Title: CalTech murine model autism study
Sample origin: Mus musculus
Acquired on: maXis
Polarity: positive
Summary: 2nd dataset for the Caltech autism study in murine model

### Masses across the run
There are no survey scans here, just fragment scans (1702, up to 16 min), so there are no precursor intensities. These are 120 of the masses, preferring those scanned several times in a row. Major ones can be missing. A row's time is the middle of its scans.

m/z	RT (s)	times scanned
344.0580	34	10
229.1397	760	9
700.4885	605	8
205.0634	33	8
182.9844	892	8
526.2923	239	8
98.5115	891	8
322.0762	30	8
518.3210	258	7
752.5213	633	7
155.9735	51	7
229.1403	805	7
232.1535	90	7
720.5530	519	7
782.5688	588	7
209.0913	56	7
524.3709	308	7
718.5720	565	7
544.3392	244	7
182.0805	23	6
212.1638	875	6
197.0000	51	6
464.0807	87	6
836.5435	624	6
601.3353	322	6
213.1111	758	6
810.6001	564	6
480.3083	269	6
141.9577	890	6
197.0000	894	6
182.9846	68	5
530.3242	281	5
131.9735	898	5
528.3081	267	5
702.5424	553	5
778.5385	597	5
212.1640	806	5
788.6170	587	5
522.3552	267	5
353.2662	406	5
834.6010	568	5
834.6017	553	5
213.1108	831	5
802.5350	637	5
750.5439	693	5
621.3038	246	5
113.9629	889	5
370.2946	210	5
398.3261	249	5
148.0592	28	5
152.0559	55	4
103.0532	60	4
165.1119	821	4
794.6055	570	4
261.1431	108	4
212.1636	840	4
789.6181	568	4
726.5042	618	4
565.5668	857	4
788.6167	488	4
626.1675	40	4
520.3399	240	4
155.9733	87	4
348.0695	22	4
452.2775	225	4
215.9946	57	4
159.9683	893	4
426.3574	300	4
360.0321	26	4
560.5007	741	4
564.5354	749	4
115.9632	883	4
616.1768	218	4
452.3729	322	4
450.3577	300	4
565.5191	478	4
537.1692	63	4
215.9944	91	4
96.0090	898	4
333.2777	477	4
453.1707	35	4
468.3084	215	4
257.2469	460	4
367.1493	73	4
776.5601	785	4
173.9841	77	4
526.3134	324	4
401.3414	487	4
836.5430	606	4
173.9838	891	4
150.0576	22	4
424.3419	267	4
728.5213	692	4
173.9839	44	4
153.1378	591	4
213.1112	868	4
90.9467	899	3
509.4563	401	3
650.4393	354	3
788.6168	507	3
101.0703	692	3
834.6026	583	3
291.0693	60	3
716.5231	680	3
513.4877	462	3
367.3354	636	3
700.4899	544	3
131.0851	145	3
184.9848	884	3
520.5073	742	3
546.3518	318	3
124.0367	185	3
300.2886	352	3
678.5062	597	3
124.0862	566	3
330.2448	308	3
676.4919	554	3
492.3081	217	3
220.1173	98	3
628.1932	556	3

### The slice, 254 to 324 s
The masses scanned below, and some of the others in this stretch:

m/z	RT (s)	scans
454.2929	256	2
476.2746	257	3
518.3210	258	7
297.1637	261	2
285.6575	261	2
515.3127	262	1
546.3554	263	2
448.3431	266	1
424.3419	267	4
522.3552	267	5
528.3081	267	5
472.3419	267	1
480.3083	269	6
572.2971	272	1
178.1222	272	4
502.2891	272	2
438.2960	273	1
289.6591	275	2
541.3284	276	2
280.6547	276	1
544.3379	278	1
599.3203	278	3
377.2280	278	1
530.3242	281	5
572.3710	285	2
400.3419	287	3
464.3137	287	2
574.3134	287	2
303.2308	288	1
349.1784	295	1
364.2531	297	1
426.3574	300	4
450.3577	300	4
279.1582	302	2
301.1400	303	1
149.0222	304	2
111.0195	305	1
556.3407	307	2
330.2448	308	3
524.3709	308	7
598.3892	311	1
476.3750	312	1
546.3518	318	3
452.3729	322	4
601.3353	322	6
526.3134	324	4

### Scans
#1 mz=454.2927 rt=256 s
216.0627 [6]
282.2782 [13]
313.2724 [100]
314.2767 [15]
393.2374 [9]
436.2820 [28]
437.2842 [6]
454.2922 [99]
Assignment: Fragments are those of a lysophosphatidylethanolamine. Mass fits LPE 16:0, C21H44NO7P, as [M+H]+.
Peaks:
- 216.0627 C5H15NO6P+
- 282.2782 C18H36NO+ (C3H9O6P lost)
- 313.2724 C19H37O3+ (C2H8NO4P lost)
- 393.2374 C19H38O6P+ (C2H7NO lost)
- 436.2820 C21H43NO6P+ (H2O lost)
- 454.2922 C21H45NO7P+ (precursor)

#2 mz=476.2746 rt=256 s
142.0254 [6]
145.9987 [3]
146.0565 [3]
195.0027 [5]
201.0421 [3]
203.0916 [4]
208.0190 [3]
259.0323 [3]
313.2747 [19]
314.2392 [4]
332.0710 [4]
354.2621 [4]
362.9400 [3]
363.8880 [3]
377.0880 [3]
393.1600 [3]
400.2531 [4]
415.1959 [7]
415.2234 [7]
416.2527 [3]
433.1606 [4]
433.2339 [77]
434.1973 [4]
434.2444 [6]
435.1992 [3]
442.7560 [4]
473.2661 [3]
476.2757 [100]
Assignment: Appears at about the same time as scan 1, and together they fit one molecule, C21H44NO7P, as [M+H]+ there and [M+Na]+ here. A weak lead: LPE 16:0, C21H44NO7P, [M+Na]+. (p = 0.51).
Peaks:
- 195.0027 C3H9NaO6P+
- 313.2747 C19H37O3+ (C2H7NNaO4P lost)
- 433.2339 C19H39NaO7P+ (C2H5N lost)
- 476.2757 C21H44NNaO7P+ (precursor)

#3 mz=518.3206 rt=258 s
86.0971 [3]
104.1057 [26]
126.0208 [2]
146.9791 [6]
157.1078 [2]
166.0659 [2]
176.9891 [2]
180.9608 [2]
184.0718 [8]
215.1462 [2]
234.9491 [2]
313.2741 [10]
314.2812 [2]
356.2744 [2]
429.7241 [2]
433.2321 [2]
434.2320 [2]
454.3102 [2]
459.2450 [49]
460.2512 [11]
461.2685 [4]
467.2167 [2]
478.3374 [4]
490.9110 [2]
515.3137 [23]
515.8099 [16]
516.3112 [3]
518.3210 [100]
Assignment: Probably LPC 16:0, C24H50NO7P, as [M+Na]+. (p = 0.86).
Peaks:
- 86.0971 C5H12N+
- 104.1057 C5H14NO+
- 313.2741 C19H37O3+
- 356.2744 C18H39NNaO4+ (C6H11O3P lost)
- 433.2321 C19H39NaO7P+ (C5H11N lost)
- 459.2450 C21H41NaO7P+ (C3H9N lost)
- 518.3210 C24H50NNaO7P+ (precursor)

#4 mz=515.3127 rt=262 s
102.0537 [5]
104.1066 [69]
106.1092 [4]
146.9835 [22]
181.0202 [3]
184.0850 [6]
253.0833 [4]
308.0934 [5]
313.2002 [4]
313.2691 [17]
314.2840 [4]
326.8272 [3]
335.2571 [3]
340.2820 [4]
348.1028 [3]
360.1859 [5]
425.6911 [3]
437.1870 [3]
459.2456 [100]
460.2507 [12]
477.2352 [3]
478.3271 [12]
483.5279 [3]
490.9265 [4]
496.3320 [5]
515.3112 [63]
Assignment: By mass alone: 104.1066 C5H14NO+, 102.0537 C4H8NO2+.

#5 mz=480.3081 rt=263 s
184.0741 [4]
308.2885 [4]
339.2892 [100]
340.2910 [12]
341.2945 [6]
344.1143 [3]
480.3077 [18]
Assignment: Lipid: LPE 18:1 (C23H46NO7P, [M+H]+). Double-bond position and branching are not determined.
Peaks:
- 339.2892 C21H39O3+ (C2H8NO4P lost)
- 480.3077 C23H47NO7P+ (precursor)

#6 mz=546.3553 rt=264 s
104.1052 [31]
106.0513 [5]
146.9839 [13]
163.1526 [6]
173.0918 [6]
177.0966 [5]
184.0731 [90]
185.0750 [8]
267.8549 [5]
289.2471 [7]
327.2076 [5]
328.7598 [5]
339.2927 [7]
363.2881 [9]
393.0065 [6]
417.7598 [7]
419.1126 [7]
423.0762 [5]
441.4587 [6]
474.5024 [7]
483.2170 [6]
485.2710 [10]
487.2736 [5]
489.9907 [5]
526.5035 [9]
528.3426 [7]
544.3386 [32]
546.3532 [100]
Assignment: A weak lead: LPC 20:3, C28H52NO7P, [M+H]+. (p = 0.69).
Peaks:
- 146.9839 C4H4O4P+
- 184.0731 C5H15NO4P+
- 327.2076 C18H32O3P+
- 363.2881 C23H39O3+ (C5H14NO4P lost)
- 528.3426 C28H51NO6P+ (H2O lost)
- 546.3532 C28H53NO7P+ (precursor)

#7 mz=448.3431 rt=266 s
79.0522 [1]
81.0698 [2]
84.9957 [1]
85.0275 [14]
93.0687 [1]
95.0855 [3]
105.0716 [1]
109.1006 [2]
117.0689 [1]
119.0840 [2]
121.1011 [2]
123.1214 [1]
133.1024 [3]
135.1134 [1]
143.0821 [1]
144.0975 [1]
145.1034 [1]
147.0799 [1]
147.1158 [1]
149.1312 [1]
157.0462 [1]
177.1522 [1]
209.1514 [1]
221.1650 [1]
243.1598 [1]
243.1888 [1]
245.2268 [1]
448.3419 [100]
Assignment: Ion formula C27H46NO4+; adduct and structure open. (p = 1.00).
Peaks:
- 81.0698 C6H9+
- 85.0275 C4H5O2+
- 93.0687 C7H9+
- 95.0855 C7H11+
- 109.1006 C8H13+
- 117.0689 C9H9+
- 119.0840 C9H11+
- 121.1011 C9H13+
- 147.0799 C10H11O+
- 147.1158 C11H15+
- 149.1312 C11H17+
- 209.1514 C13H21O2+
- 243.1598 C13H23O4+
- 245.2268 C18H29+
- 448.3419 C27H46NO4+ (precursor)

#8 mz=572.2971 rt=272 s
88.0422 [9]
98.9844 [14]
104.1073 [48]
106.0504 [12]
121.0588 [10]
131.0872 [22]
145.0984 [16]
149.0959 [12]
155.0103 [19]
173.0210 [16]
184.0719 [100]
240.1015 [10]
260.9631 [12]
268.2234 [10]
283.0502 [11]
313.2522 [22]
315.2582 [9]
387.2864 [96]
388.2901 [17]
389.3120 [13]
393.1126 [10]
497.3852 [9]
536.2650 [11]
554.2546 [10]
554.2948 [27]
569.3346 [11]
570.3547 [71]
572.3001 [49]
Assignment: Best ion formula, uncertain: C28H47NO9P+. (p = 0.76).
Peaks:
- 98.9844 H4O4P+
- 104.1073 C5H14NO+
- 106.0504 C3H8NO3+
- 149.0959 C10H13O+
- 155.0103 C3H8O5P+
- 173.0210 C3H10O6P+
- 184.0719 C5H15NO4P+
- 240.1015 C15H14NO2+
- 283.0502 C16H12O3P+
- 313.2522 C22H33O+
- 387.2864 C25H39O3+ (C3H8NO6P lost)
- 572.3001 C28H47NO9P+ (precursor)

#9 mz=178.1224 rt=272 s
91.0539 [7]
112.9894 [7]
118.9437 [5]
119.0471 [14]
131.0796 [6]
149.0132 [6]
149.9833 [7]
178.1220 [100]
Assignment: Ion formula C11H16NO+; adduct and structure open.

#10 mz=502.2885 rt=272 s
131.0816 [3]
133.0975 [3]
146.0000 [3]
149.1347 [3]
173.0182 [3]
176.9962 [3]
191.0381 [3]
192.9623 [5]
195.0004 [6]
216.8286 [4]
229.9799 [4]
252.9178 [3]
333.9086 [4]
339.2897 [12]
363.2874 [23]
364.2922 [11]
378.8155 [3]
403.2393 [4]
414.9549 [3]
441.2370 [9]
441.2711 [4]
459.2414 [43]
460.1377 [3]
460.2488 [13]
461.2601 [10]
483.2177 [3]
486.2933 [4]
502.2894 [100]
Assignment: Elutes with scan 5, and together they fit one molecule, C23H46NO7P, as [M+H]+ there and [M+Na]+ here. The ion is then C23H46NNaO7P+.

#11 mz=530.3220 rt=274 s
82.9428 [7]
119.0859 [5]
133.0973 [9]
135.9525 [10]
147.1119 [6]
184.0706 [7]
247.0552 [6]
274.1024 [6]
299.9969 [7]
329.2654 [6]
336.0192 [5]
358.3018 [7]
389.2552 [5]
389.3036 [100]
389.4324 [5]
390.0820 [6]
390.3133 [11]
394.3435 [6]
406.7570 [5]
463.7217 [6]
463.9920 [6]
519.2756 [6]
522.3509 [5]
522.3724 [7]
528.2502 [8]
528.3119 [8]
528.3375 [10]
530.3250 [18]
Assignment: Ion formula C27H49NO7P+; adduct and structure open. (p = 0.93).
Peaks:
- 119.0859 C9H11+
- 274.1024 C8H21NO7P+
- 329.2654 C19H37O4+
- 389.3036 C25H41O3+ (C2H8NO4P lost)
- 390.3133 C21H45NO3P+ (C6H4O4 lost)
- 530.3250 C27H49NO7P+ (precursor)

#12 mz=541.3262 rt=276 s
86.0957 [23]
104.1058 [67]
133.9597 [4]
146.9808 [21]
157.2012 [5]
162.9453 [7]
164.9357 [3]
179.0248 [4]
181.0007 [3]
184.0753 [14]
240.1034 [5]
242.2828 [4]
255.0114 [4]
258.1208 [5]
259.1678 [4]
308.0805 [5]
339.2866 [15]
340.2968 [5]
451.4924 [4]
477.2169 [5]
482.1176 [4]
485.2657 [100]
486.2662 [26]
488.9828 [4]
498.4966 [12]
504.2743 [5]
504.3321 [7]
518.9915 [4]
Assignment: By mass alone: 104.1058 C5H14NO+, 86.0957 C5H12N+.

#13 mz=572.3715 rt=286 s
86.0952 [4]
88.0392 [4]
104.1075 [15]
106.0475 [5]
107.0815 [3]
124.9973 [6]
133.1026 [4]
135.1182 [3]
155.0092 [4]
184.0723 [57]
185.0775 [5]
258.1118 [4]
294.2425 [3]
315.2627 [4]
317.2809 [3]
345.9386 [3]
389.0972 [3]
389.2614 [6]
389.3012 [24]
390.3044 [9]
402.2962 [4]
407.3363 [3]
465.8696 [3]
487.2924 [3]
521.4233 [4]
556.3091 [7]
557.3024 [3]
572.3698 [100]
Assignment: Lipid: LPC 22:4 (C30H54NO7P, [M+H]+). The chain is known only by its carbons and double bonds.
Peaks:
- 86.0952 C5H12N+
- 88.0392 C3H6NO2+
- 104.1075 C5H14NO+
- 155.0092 C3H8O5P+
- 184.0723 C5H15NO4P+
- 258.1118 C15H16NO3+
- 294.2425 C18H32NO2+
- 317.2809 C22H37O+
- 389.3012 C25H41O3+ (C5H14NO4P lost)
- 487.2924 C29H44O4P+
- 572.3698 C30H55NO7P+ (precursor)

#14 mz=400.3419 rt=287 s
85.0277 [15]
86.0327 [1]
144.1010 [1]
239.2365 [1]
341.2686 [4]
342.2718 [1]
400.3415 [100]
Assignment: Level 3: CAR 16:0 | C23H45NO4 | [M+H]+. The spectrum gives chain length, not branching or attachment site.
Peaks:
- 85.0277 C4H5O2+
- 144.1010 C7H14NO2+
- 239.2365 C16H31O+ (C7H15NO3 lost)
- 341.2686 C20H37O4+ (C3H9N lost)
- 400.3415 C23H46NO4+ (precursor)

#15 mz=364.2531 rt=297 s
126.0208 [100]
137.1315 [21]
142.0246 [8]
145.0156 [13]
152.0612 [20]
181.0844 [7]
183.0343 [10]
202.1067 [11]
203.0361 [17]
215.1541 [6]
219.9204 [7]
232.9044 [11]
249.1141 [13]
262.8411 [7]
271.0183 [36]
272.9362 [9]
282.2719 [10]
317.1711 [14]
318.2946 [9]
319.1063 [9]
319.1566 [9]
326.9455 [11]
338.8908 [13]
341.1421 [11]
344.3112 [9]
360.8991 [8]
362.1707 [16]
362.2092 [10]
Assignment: By mass alone: 137.1315 C10H17+.

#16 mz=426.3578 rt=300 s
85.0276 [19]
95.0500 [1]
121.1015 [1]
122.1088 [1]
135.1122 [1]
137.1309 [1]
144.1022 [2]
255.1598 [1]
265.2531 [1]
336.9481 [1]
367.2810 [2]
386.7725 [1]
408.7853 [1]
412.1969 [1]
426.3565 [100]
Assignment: Lipid: CAR 18:1 (C25H47NO4, [M+H]+). Double-bond position and branching are not determined.
Peaks:
- 85.0276 C4H5O2+
- 137.1309 C10H17+
- 144.1022 C7H14NO2+
- 367.2810 C22H39O4+ (C3H9N lost)
- 426.3565 C25H48NO4+ (precursor)

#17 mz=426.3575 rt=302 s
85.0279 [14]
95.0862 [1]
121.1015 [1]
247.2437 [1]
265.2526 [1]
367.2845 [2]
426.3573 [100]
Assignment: Ion formula C25H48NO4+; adduct and structure open. (p = 1.00). Likely class: Fatty Acyls.
Peaks:
- 85.0279 C4H5O2+
- 265.2526 C18H33O+ (C7H15NO3 lost)
- 367.2845 C22H39O4+ (C3H9N lost)
- 426.3573 C25H48NO4+ (precursor)

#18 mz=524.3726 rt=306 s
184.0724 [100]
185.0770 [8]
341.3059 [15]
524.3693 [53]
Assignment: Ion formula C26H55NO7P+; adduct and structure open. (p = 1.00). Likely class: Glycerophospholipids.
Peaks:
- 184.0724 C5H15NO4P+
- 524.3693 C26H55NO7P+ (precursor)

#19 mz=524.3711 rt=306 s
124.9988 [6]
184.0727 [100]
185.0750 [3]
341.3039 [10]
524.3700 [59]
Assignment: Ion formula C26H55NO7P+; adduct and structure open. (p = 1.00). Likely class: Glycerophospholipids.
Peaks:
- 124.9988 C2H6O4P+
- 184.0727 C5H15NO4P+
- 341.3039 C21H41O3+ (C5H14NO4P lost)
- 524.3700 C26H55NO7P+ (precursor)

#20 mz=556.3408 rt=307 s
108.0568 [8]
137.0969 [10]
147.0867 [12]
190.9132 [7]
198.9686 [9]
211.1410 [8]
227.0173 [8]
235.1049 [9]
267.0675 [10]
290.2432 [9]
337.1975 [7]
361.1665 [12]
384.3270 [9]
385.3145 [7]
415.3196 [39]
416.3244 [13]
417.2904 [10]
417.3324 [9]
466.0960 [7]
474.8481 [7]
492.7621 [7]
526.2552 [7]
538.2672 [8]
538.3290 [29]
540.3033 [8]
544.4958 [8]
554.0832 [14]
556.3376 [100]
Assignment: lysophosphatidylethanolamine; LPE 24:5; C29H50NO7P; [M+H]+.
Peaks:
- 384.3270 C26H42NO+ (C3H9O6P lost)
- 415.3196 C27H43O3+ (C2H8NO4P lost)
- 417.3324 C27H45O3+ (C2H6NO4P lost)
- 538.3290 C29H49NO6P+ (H2O lost)
- 540.3033 C28H47NO7P+ (CH4 lost)
- 556.3376 C29H51NO7P+ (precursor)

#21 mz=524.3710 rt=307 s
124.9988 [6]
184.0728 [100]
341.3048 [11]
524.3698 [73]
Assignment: Ion formula C26H55NO7P+; adduct and structure open. (p = 1.00).
Peaks:
- 124.9988 C2H6O4P+
- 184.0728 C5H15NO4P+
- 341.3048 C21H41O3+ (C5H14NO4P lost)
- 524.3698 C26H55NO7P+ (precursor)

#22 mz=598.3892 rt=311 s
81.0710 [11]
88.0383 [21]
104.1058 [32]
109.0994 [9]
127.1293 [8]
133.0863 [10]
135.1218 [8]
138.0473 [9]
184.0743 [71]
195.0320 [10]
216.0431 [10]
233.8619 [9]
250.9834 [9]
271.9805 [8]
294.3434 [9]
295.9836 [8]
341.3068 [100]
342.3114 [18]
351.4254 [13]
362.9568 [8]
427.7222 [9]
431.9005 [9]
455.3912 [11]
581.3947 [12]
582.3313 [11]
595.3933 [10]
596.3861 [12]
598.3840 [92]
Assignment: LPC 24:5, C32H56NO7P, [M+H]+; lysophosphatidylcholine by its class-specific fragments.
Peaks:
- 88.0383 C3H6NO2+
- 104.1058 C5H14NO+
- 341.3068 C24H39N+•
- 598.3840 C32H57NO7P+ (precursor)

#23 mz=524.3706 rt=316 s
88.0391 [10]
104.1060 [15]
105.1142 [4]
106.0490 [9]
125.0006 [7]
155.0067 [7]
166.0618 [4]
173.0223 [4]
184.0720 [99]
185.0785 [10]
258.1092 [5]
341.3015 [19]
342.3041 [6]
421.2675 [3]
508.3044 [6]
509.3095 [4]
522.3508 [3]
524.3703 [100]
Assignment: lysophosphatidylcholine; LPC 18:0; C26H54NO7P; [M+H]+. Branching and the place of the chain on the backbone are not determined.
Peaks:
- 88.0391 C3H6NO2+
- 104.1060 C5H14NO+
- 106.0490 C3H8NO3+
- 184.0720 C5H15NO4P+
- 258.1092 C8H21NO6P+
- 341.3015 C21H41O3+ (C5H14NO4P lost)
- 524.3703 C26H55NO7P+ (precursor)

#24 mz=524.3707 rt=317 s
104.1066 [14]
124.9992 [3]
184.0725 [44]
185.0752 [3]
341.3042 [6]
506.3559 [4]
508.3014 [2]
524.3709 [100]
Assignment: Level 3: LPC 18:0 | C26H54NO7P | [M+H]+. Branching and the place of the chain on the backbone are not determined.
Peaks:
- 104.1066 C5H14NO+
- 124.9992 C2H6O4P+
- 184.0725 C5H15NO4P+
- 341.3042 C21H41O3+ (C5H14NO4P lost)
- 506.3559 C26H53NO6P+ (H2O lost)
- 524.3709 C26H55NO7P+ (precursor)

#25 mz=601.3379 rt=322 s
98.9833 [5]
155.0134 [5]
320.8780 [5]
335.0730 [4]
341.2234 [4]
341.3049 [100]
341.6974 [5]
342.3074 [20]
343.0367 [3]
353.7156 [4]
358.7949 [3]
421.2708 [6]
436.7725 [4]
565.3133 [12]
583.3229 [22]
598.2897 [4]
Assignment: [M+H]+ of LPI 18:0, C27H53O12P. (p = 0.90).
Peaks:
- 98.9833 H4O4P+
- 335.0730 C9H20O11P+
- 341.3049 C21H41O3+
- 421.2708 C21H42O6P+ (C6H12O6 lost)
- 565.3133 C27H50O10P+ (2 H2O lost)
- 583.3229 C27H52O11P+ (H2O lost)

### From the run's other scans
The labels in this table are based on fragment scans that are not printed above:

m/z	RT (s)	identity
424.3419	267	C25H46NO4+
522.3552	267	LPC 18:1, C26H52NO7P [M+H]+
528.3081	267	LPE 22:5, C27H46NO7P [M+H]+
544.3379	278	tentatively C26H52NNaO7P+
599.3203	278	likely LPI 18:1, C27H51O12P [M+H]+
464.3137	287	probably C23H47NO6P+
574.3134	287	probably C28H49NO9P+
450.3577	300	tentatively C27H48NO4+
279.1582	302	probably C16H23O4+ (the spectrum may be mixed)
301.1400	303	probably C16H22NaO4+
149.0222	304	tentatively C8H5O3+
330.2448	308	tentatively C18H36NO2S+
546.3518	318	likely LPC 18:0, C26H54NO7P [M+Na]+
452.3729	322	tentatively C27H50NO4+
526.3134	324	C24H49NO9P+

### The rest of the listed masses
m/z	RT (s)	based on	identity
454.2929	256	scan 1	LPE 16:0, C21H44NO7P [M+H]+
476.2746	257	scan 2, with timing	probably [M+Na]+ of the molecule that gives 454.2929 (LPE 16:0)
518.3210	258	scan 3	likely LPC 16:0, C24H50NO7P [M+Na]+
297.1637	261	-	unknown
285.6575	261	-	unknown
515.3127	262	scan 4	unknown
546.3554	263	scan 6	tentatively LPC 20:3, C28H52NO7P [M+H]+
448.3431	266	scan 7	C27H46NO4+
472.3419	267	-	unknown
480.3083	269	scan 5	LPE 18:1, C23H46NO7P [M+H]+
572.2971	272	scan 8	tentatively C28H47NO9P+
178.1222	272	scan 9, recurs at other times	probably C11H16NO+ (perhaps background, or a peak's tail)
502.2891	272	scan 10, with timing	probably [M+Na]+ of the molecule that gives 480.3083 (LPE 18:1)
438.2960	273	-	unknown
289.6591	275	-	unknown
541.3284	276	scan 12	unknown
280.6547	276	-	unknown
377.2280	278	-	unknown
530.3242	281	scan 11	C27H49NO7P+
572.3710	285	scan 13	LPC 22:4, C30H54NO7P [M+H]+
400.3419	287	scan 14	CAR 16:0, C23H45NO4 [M+H]+
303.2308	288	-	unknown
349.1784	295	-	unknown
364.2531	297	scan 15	unknown
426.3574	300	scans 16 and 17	CAR 18:1, C25H47NO4 [M+H]+
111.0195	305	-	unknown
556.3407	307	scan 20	LPE 24:5, C29H50NO7P [M+H]+
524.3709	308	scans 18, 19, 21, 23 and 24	LPC 18:0, C26H54NO7P [M+H]+
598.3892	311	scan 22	LPC 24:5, C32H56NO7P [M+H]+
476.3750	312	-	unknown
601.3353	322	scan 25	LPI 18:0, C27H53O12P [M+H]+

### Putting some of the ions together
- At 256 s, 2 masses probably come from one molecule, LPE 16:0 (C21H44NO7P): 454.2929 [M+H]+ and 476.2746 [M+Na]+.
- At 269 s, 2 masses probably come from one molecule, LPE 18:1 (C23H46NO7P): 480.3083 [M+H]+ and 502.2891 [M+Na]+.